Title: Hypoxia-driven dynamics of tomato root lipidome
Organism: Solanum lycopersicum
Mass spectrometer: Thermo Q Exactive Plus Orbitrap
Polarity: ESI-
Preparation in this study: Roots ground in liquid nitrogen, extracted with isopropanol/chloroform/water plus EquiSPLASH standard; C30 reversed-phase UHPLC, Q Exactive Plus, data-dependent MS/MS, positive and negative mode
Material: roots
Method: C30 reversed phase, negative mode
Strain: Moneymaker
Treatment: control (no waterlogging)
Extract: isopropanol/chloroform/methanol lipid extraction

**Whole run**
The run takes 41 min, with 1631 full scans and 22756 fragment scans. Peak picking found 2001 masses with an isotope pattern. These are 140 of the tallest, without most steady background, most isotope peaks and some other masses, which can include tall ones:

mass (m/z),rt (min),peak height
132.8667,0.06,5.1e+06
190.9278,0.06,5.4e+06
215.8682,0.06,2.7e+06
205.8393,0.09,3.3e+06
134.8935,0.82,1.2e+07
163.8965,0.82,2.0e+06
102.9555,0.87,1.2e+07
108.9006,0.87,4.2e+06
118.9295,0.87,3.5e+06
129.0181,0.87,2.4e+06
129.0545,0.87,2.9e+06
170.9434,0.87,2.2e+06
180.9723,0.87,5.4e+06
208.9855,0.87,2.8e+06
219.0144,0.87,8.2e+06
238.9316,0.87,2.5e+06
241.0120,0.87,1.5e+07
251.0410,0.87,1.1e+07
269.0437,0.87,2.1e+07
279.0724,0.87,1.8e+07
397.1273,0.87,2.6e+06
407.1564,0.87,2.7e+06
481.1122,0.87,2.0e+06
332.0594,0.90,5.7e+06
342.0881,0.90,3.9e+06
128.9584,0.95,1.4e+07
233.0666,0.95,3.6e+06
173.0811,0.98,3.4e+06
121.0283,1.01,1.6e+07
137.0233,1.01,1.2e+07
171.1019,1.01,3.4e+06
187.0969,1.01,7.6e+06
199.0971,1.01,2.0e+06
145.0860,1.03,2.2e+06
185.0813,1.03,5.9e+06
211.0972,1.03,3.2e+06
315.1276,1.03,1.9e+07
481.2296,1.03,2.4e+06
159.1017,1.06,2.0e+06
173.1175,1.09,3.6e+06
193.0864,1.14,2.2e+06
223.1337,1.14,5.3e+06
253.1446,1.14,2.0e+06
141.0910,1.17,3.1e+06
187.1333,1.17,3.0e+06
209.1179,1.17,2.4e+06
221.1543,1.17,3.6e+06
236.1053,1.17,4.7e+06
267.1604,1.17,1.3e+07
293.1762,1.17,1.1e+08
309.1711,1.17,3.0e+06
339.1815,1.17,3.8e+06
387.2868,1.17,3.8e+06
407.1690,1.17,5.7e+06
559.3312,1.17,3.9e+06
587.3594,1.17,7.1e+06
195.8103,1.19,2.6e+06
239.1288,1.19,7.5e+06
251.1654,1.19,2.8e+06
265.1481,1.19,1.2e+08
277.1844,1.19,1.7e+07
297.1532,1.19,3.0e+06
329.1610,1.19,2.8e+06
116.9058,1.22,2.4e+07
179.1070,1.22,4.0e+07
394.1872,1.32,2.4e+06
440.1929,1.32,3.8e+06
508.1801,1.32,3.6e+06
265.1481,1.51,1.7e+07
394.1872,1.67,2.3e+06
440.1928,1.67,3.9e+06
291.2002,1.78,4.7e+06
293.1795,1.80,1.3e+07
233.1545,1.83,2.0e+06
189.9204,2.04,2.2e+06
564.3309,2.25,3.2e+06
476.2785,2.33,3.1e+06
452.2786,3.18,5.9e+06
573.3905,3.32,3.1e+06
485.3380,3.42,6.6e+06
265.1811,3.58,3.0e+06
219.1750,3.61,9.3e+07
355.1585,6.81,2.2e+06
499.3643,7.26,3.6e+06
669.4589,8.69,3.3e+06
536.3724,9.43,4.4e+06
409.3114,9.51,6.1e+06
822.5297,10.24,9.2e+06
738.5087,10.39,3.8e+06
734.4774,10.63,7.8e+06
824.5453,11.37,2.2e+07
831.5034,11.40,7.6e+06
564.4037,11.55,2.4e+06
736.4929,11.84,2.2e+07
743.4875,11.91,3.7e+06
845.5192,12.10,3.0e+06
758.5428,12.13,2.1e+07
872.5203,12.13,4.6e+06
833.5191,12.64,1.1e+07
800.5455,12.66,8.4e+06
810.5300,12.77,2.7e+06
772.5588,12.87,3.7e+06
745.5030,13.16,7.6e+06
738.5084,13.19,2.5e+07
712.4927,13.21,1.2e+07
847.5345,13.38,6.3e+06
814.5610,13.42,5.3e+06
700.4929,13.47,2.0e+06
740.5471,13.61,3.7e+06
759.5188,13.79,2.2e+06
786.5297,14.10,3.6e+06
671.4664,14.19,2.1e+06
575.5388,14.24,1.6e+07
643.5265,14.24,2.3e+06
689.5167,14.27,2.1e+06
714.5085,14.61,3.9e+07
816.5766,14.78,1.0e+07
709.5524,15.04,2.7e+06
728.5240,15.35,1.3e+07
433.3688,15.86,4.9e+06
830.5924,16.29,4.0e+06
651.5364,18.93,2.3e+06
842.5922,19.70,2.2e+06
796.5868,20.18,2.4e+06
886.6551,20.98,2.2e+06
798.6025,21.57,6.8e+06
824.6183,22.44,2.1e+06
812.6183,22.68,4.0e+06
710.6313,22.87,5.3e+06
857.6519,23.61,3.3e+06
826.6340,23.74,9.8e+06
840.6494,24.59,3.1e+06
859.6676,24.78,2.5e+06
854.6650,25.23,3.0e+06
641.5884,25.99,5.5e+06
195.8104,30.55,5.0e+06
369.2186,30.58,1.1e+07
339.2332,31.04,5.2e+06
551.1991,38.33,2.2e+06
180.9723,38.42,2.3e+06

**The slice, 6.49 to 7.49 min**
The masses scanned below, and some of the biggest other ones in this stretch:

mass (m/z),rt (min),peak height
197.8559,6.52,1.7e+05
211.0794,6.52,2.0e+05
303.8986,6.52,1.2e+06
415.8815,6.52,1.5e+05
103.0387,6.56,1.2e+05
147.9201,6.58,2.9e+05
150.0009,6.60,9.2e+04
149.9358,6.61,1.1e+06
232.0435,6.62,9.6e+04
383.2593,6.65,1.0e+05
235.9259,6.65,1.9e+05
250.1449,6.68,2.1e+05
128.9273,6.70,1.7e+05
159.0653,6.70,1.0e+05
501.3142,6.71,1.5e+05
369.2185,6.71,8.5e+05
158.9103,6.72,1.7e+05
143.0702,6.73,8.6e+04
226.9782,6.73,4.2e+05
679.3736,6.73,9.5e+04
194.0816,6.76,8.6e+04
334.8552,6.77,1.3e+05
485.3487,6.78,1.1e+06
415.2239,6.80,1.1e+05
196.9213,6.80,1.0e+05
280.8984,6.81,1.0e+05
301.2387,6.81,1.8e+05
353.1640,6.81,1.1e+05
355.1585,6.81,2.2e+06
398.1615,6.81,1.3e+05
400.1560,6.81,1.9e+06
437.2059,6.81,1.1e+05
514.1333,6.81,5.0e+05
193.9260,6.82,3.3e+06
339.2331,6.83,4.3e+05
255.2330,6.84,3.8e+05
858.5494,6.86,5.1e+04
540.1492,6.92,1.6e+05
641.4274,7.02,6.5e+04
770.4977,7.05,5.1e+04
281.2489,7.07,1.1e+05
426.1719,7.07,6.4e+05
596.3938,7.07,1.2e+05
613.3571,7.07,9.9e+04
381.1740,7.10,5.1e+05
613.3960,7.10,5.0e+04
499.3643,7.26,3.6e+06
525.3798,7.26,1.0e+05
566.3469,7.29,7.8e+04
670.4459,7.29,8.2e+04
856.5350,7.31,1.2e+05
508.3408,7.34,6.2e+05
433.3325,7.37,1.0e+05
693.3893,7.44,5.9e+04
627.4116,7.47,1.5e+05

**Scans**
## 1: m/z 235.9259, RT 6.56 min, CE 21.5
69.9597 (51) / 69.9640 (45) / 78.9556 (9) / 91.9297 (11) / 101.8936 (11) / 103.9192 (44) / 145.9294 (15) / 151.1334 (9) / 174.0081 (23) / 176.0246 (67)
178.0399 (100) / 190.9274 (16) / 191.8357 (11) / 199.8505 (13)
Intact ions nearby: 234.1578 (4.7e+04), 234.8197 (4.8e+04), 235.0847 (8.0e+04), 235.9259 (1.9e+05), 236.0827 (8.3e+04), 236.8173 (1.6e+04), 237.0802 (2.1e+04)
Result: Likely inorganic or metal-containing ion. A better scan would help confirm this. (p = 0.78)

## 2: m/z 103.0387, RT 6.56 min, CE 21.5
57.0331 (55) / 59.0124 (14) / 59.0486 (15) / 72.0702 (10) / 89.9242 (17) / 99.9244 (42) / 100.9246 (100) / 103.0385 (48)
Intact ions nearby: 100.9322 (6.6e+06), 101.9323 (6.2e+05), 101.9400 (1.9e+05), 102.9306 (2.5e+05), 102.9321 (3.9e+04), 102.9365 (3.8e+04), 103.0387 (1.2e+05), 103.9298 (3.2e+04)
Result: Neutral losses: CH2O2 to 57.0331. Formula: undetermined. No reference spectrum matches. The spectrum may be mixed.

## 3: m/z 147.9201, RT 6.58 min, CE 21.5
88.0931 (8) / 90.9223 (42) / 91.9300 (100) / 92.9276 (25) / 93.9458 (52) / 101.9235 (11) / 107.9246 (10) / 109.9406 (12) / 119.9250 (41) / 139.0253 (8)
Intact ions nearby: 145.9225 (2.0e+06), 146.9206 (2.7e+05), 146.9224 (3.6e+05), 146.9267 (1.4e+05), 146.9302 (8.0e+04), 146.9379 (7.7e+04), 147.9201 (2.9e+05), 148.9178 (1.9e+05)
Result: Likely inorganic or metal-containing ion. (p = 0.80)

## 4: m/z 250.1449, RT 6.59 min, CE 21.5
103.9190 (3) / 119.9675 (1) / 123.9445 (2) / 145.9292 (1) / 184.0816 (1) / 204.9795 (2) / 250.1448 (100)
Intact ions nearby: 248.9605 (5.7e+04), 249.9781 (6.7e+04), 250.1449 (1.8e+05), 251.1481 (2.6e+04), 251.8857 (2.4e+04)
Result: Likely inorganic or metal-containing ion. A better scan would help confirm this. (p = 0.78)

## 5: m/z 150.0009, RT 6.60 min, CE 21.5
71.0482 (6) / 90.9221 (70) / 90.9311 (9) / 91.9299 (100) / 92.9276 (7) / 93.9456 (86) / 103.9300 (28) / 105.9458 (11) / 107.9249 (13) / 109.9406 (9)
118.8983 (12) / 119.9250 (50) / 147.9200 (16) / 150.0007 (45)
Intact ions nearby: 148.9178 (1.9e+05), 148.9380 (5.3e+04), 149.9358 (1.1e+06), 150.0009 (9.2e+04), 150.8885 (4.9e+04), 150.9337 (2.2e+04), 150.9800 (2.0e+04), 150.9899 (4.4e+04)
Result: Likely inorganic or metal-containing ion. (p = 0.80) The spectrum may be mixed.

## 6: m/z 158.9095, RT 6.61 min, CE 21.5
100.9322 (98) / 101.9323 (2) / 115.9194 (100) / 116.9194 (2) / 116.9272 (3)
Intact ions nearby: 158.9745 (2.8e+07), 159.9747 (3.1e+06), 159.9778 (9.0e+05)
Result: Likely inorganic or metal-containing ion. (p = 0.80) The spectrum may be mixed.

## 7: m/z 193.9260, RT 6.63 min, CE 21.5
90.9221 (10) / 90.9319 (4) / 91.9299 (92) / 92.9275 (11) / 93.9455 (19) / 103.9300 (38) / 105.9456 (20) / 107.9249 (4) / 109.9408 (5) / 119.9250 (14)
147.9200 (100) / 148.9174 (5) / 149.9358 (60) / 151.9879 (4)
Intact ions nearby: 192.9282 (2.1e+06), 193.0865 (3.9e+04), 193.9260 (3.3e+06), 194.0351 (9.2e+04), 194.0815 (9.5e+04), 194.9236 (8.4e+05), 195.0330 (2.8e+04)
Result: Likely inorganic or metal-containing ion. (p = 0.80)

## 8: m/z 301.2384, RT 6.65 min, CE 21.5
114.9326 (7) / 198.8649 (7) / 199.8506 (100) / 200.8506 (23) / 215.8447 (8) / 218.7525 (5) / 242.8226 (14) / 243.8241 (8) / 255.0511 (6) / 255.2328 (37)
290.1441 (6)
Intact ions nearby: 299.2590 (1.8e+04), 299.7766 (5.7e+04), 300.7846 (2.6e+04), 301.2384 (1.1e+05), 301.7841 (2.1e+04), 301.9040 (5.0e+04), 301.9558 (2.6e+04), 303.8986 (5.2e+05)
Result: The ion is C17H33O4-. Much of the strong signal is not assigned to this ion. The spectrum may be mixed.

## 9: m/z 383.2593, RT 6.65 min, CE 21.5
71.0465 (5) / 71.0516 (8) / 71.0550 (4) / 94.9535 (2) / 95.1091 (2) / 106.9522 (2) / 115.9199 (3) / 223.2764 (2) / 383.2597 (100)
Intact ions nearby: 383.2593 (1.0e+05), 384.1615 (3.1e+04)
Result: Ion formula probably C25H35O3-. A better scan would help confirm this.

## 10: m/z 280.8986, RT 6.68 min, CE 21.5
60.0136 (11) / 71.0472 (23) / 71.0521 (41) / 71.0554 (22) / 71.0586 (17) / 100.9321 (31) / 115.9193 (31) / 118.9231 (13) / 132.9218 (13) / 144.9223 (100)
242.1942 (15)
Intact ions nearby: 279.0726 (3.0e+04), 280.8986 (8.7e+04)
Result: Likely inorganic or metal-containing ion. (p = 0.80)

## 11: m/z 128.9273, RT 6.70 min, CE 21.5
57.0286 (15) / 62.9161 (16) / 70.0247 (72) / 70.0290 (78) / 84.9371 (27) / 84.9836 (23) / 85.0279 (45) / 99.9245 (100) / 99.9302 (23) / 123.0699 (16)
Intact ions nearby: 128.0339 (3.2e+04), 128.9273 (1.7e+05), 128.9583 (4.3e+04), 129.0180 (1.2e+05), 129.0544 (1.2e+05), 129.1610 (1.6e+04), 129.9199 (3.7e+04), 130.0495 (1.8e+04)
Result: Likely inorganic or metal-containing ion. A better scan would help confirm this. (p = 0.78) The spectrum may be mixed.

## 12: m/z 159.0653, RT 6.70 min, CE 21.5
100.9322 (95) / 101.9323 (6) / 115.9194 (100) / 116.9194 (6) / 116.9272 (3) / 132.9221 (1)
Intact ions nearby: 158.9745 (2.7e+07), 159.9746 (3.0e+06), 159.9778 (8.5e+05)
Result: Likely inorganic or metal-containing ion. (p = 0.80) The spectrum may be mixed.

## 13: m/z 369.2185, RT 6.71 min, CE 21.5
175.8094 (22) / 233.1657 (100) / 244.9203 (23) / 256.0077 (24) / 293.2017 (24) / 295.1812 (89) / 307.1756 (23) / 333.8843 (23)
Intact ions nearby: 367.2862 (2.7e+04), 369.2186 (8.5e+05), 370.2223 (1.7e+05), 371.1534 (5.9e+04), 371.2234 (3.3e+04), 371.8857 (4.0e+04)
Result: Ion formula probably C22H29N2O3-. A better scan would help confirm this. (p = 0.84).
Peak formulas, by exact mass: 295.1812: C19H23N2O- loss of C3H6O2; 293.2017: C20H25N2- loss of C2H4O3; 233.1657: C14H21N2O-

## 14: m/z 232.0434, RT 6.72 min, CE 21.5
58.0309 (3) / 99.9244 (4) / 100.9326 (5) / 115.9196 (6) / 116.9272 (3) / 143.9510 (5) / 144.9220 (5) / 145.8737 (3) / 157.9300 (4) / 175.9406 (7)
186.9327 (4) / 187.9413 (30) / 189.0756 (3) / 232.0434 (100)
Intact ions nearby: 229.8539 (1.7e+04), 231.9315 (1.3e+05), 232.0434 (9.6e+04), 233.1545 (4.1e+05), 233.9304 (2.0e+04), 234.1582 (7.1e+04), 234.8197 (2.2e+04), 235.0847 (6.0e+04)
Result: Likely inorganic or metal-containing ion. (p = 0.80) The spectrum may be mixed.

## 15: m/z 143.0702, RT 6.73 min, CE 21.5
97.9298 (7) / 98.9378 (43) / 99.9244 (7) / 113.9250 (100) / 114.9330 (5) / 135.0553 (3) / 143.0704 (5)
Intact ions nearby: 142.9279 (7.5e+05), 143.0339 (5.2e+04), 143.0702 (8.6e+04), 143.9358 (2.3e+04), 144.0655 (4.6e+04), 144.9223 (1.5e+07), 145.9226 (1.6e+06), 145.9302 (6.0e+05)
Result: Likely inorganic or metal-containing ion. (p = 0.80) The spectrum may be mixed.

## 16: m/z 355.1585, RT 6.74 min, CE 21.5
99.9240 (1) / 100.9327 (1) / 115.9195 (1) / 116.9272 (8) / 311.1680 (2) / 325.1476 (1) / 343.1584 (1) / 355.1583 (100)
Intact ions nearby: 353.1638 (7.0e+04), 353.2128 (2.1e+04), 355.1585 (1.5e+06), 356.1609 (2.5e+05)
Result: Reads as iron adduct ion (FeC17H31O4-). (p = 0.54)

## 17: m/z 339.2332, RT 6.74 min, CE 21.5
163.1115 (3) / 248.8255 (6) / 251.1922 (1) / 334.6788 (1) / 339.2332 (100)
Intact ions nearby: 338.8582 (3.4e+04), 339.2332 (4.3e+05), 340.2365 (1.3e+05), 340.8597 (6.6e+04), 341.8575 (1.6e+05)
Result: Ion formula probably C23H31O2-.

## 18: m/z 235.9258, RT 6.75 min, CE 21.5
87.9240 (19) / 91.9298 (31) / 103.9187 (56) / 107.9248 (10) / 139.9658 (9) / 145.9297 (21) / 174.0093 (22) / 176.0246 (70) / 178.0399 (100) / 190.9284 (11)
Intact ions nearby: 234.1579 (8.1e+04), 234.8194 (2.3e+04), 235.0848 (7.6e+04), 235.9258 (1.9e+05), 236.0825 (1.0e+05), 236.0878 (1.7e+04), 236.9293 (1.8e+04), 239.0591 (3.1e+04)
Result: Likely inorganic or metal-containing ion. (p = 0.80)

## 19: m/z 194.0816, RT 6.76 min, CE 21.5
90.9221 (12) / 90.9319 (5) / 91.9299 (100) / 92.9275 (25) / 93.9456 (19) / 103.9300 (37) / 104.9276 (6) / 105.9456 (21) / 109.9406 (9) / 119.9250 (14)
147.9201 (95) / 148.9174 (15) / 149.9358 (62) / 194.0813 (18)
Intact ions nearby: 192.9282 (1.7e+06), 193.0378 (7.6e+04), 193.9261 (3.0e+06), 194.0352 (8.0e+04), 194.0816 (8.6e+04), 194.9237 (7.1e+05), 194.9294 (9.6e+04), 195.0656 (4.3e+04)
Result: Likely inorganic or metal-containing ion. (p = 0.80) The spectrum may be mixed.

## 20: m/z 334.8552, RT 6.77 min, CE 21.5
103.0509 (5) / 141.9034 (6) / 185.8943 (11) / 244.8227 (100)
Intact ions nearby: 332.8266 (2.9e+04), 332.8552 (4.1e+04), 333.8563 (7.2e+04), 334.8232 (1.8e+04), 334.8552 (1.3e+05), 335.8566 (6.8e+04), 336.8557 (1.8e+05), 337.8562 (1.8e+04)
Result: Likely inorganic or metal-containing ion. (p = 0.80)

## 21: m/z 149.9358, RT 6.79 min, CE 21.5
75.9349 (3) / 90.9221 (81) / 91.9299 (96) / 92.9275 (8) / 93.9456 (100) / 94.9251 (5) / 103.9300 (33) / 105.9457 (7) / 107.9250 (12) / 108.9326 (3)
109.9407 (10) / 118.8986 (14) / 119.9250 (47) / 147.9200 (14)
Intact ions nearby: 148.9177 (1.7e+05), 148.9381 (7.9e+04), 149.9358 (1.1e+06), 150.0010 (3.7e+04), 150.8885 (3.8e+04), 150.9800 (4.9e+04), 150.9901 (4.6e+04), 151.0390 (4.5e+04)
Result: Likely inorganic or metal-containing ion. (p = 0.80)

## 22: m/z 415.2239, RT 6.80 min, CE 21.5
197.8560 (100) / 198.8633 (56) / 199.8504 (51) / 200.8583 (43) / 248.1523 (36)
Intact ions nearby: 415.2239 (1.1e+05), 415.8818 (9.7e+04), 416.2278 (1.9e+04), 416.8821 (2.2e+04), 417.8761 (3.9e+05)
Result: Ion formula probably C23H31N2O5-. This ion alone may not settle the call. Much of the strong signal is not assigned to this ion.

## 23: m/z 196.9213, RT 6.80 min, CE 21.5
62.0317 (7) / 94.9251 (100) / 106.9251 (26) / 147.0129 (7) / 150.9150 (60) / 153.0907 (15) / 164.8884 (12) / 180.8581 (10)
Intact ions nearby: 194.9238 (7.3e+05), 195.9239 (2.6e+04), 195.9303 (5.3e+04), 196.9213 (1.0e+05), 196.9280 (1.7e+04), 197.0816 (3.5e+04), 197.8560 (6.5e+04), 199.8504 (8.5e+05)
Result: Likely inorganic or metal-containing ion. (p = 0.80)

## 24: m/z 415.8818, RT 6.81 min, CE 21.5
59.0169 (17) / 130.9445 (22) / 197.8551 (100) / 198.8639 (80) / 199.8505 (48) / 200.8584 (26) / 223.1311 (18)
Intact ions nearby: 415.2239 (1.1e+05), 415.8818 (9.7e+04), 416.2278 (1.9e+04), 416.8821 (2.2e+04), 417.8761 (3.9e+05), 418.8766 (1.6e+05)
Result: Likely inorganic or metal-containing ion. (p = 0.80) The spectrum may be mixed.

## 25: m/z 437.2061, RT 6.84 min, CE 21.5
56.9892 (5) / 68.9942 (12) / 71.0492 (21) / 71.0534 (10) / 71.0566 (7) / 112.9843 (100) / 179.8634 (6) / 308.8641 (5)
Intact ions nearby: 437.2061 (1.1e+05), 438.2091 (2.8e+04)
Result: Ion formula probably C23H30N2NaO5-. This ion alone may not settle the call.

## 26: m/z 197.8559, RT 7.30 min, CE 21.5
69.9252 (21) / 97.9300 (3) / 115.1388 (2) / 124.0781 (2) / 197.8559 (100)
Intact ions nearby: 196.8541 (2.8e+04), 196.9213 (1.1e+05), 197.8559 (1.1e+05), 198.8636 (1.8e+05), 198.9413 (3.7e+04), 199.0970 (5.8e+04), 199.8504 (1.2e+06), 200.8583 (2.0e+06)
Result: Likely inorganic or metal-containing ion. (p = 0.65)

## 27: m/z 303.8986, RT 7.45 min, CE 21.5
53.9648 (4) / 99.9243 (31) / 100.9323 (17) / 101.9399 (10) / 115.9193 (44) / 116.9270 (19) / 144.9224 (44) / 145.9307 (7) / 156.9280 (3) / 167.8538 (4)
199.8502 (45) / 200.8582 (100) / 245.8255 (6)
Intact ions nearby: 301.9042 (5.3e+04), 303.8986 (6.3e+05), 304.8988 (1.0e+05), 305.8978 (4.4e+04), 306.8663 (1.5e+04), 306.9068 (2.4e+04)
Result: Likely inorganic or metal-containing ion. (p = 0.80)

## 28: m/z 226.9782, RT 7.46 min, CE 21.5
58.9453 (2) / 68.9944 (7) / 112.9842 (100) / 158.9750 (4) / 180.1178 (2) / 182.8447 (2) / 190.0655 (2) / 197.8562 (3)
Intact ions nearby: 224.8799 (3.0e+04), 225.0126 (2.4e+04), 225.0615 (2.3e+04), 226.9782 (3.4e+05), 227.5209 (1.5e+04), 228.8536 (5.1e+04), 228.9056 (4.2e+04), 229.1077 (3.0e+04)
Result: Likely inorganic or metal-containing ion. A better scan would help confirm this. (p = 0.78)

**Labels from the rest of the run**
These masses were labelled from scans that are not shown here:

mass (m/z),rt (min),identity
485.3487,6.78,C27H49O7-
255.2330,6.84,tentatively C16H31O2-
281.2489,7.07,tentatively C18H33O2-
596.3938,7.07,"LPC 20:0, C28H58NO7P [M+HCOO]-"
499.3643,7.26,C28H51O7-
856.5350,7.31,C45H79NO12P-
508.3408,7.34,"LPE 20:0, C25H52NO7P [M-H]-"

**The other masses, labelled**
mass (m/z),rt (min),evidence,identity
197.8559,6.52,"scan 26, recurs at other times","probably an inorganic or metal-containing ion (perhaps background, or a peak's tail)"
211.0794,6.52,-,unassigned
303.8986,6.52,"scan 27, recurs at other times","probably an inorganic or metal-containing ion (perhaps background, or a peak's tail)"
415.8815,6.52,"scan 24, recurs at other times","probably an inorganic or metal-containing ion (perhaps background, or a peak's tail)"
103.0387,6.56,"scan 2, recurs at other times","unassigned (perhaps background, or a peak's tail)"
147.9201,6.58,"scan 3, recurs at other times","probably an inorganic or metal-containing ion (perhaps background, or a peak's tail)"
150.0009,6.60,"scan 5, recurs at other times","probably an inorganic or metal-containing ion (perhaps background, or a peak's tail)"
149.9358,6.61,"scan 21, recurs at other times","probably an inorganic or metal-containing ion (perhaps background, or a peak's tail)"
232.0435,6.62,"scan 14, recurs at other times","probably an inorganic or metal-containing ion (perhaps background, or a peak's tail)"
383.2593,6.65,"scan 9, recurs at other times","tentatively C25H35O3- (perhaps background, or a peak's tail)"
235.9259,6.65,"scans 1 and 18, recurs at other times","probably an inorganic or metal-containing ion (perhaps background, or a peak's tail)"
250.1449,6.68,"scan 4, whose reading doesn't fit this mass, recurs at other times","unassigned (perhaps background, or a peak's tail)"
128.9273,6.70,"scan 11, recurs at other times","probably an inorganic or metal-containing ion (perhaps background, or a peak's tail)"
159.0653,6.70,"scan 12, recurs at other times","probably an inorganic or metal-containing ion (perhaps background, or a peak's tail)"
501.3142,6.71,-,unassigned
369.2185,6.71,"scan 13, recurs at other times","tentatively C22H29N2O3- (perhaps background, or a peak's tail)"
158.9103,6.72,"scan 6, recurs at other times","probably an inorganic or metal-containing ion (perhaps background, or a peak's tail)"
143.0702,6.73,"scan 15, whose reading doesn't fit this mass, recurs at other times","unassigned (perhaps background, or a peak's tail)"
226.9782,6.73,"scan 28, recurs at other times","probably an inorganic or metal-containing ion (perhaps background, or a peak's tail)"
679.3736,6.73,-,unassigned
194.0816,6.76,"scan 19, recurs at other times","probably an inorganic or metal-containing ion (perhaps background, or a peak's tail)"
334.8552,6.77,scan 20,probably an inorganic or metal-containing ion
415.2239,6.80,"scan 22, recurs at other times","tentatively C23H31N2O5- (the spectrum may be mixed) (perhaps background, or a peak's tail)"
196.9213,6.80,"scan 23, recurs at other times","probably an inorganic or metal-containing ion (perhaps background, or a peak's tail)"
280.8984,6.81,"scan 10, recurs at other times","probably an inorganic or metal-containing ion (perhaps background, or a peak's tail)"
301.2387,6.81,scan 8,probably C17H33O4- (the spectrum may be mixed)
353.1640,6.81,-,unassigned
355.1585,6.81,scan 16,probably an iron adduct ion
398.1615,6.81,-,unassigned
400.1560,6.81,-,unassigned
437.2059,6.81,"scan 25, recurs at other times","tentatively C23H30N2NaO5- (perhaps background, or a peak's tail)"
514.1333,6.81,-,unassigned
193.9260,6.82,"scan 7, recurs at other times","probably an inorganic or metal-containing ion (perhaps background, or a peak's tail)"
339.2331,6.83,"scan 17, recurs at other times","tentatively C23H31O2- (perhaps background, or a peak's tail)"
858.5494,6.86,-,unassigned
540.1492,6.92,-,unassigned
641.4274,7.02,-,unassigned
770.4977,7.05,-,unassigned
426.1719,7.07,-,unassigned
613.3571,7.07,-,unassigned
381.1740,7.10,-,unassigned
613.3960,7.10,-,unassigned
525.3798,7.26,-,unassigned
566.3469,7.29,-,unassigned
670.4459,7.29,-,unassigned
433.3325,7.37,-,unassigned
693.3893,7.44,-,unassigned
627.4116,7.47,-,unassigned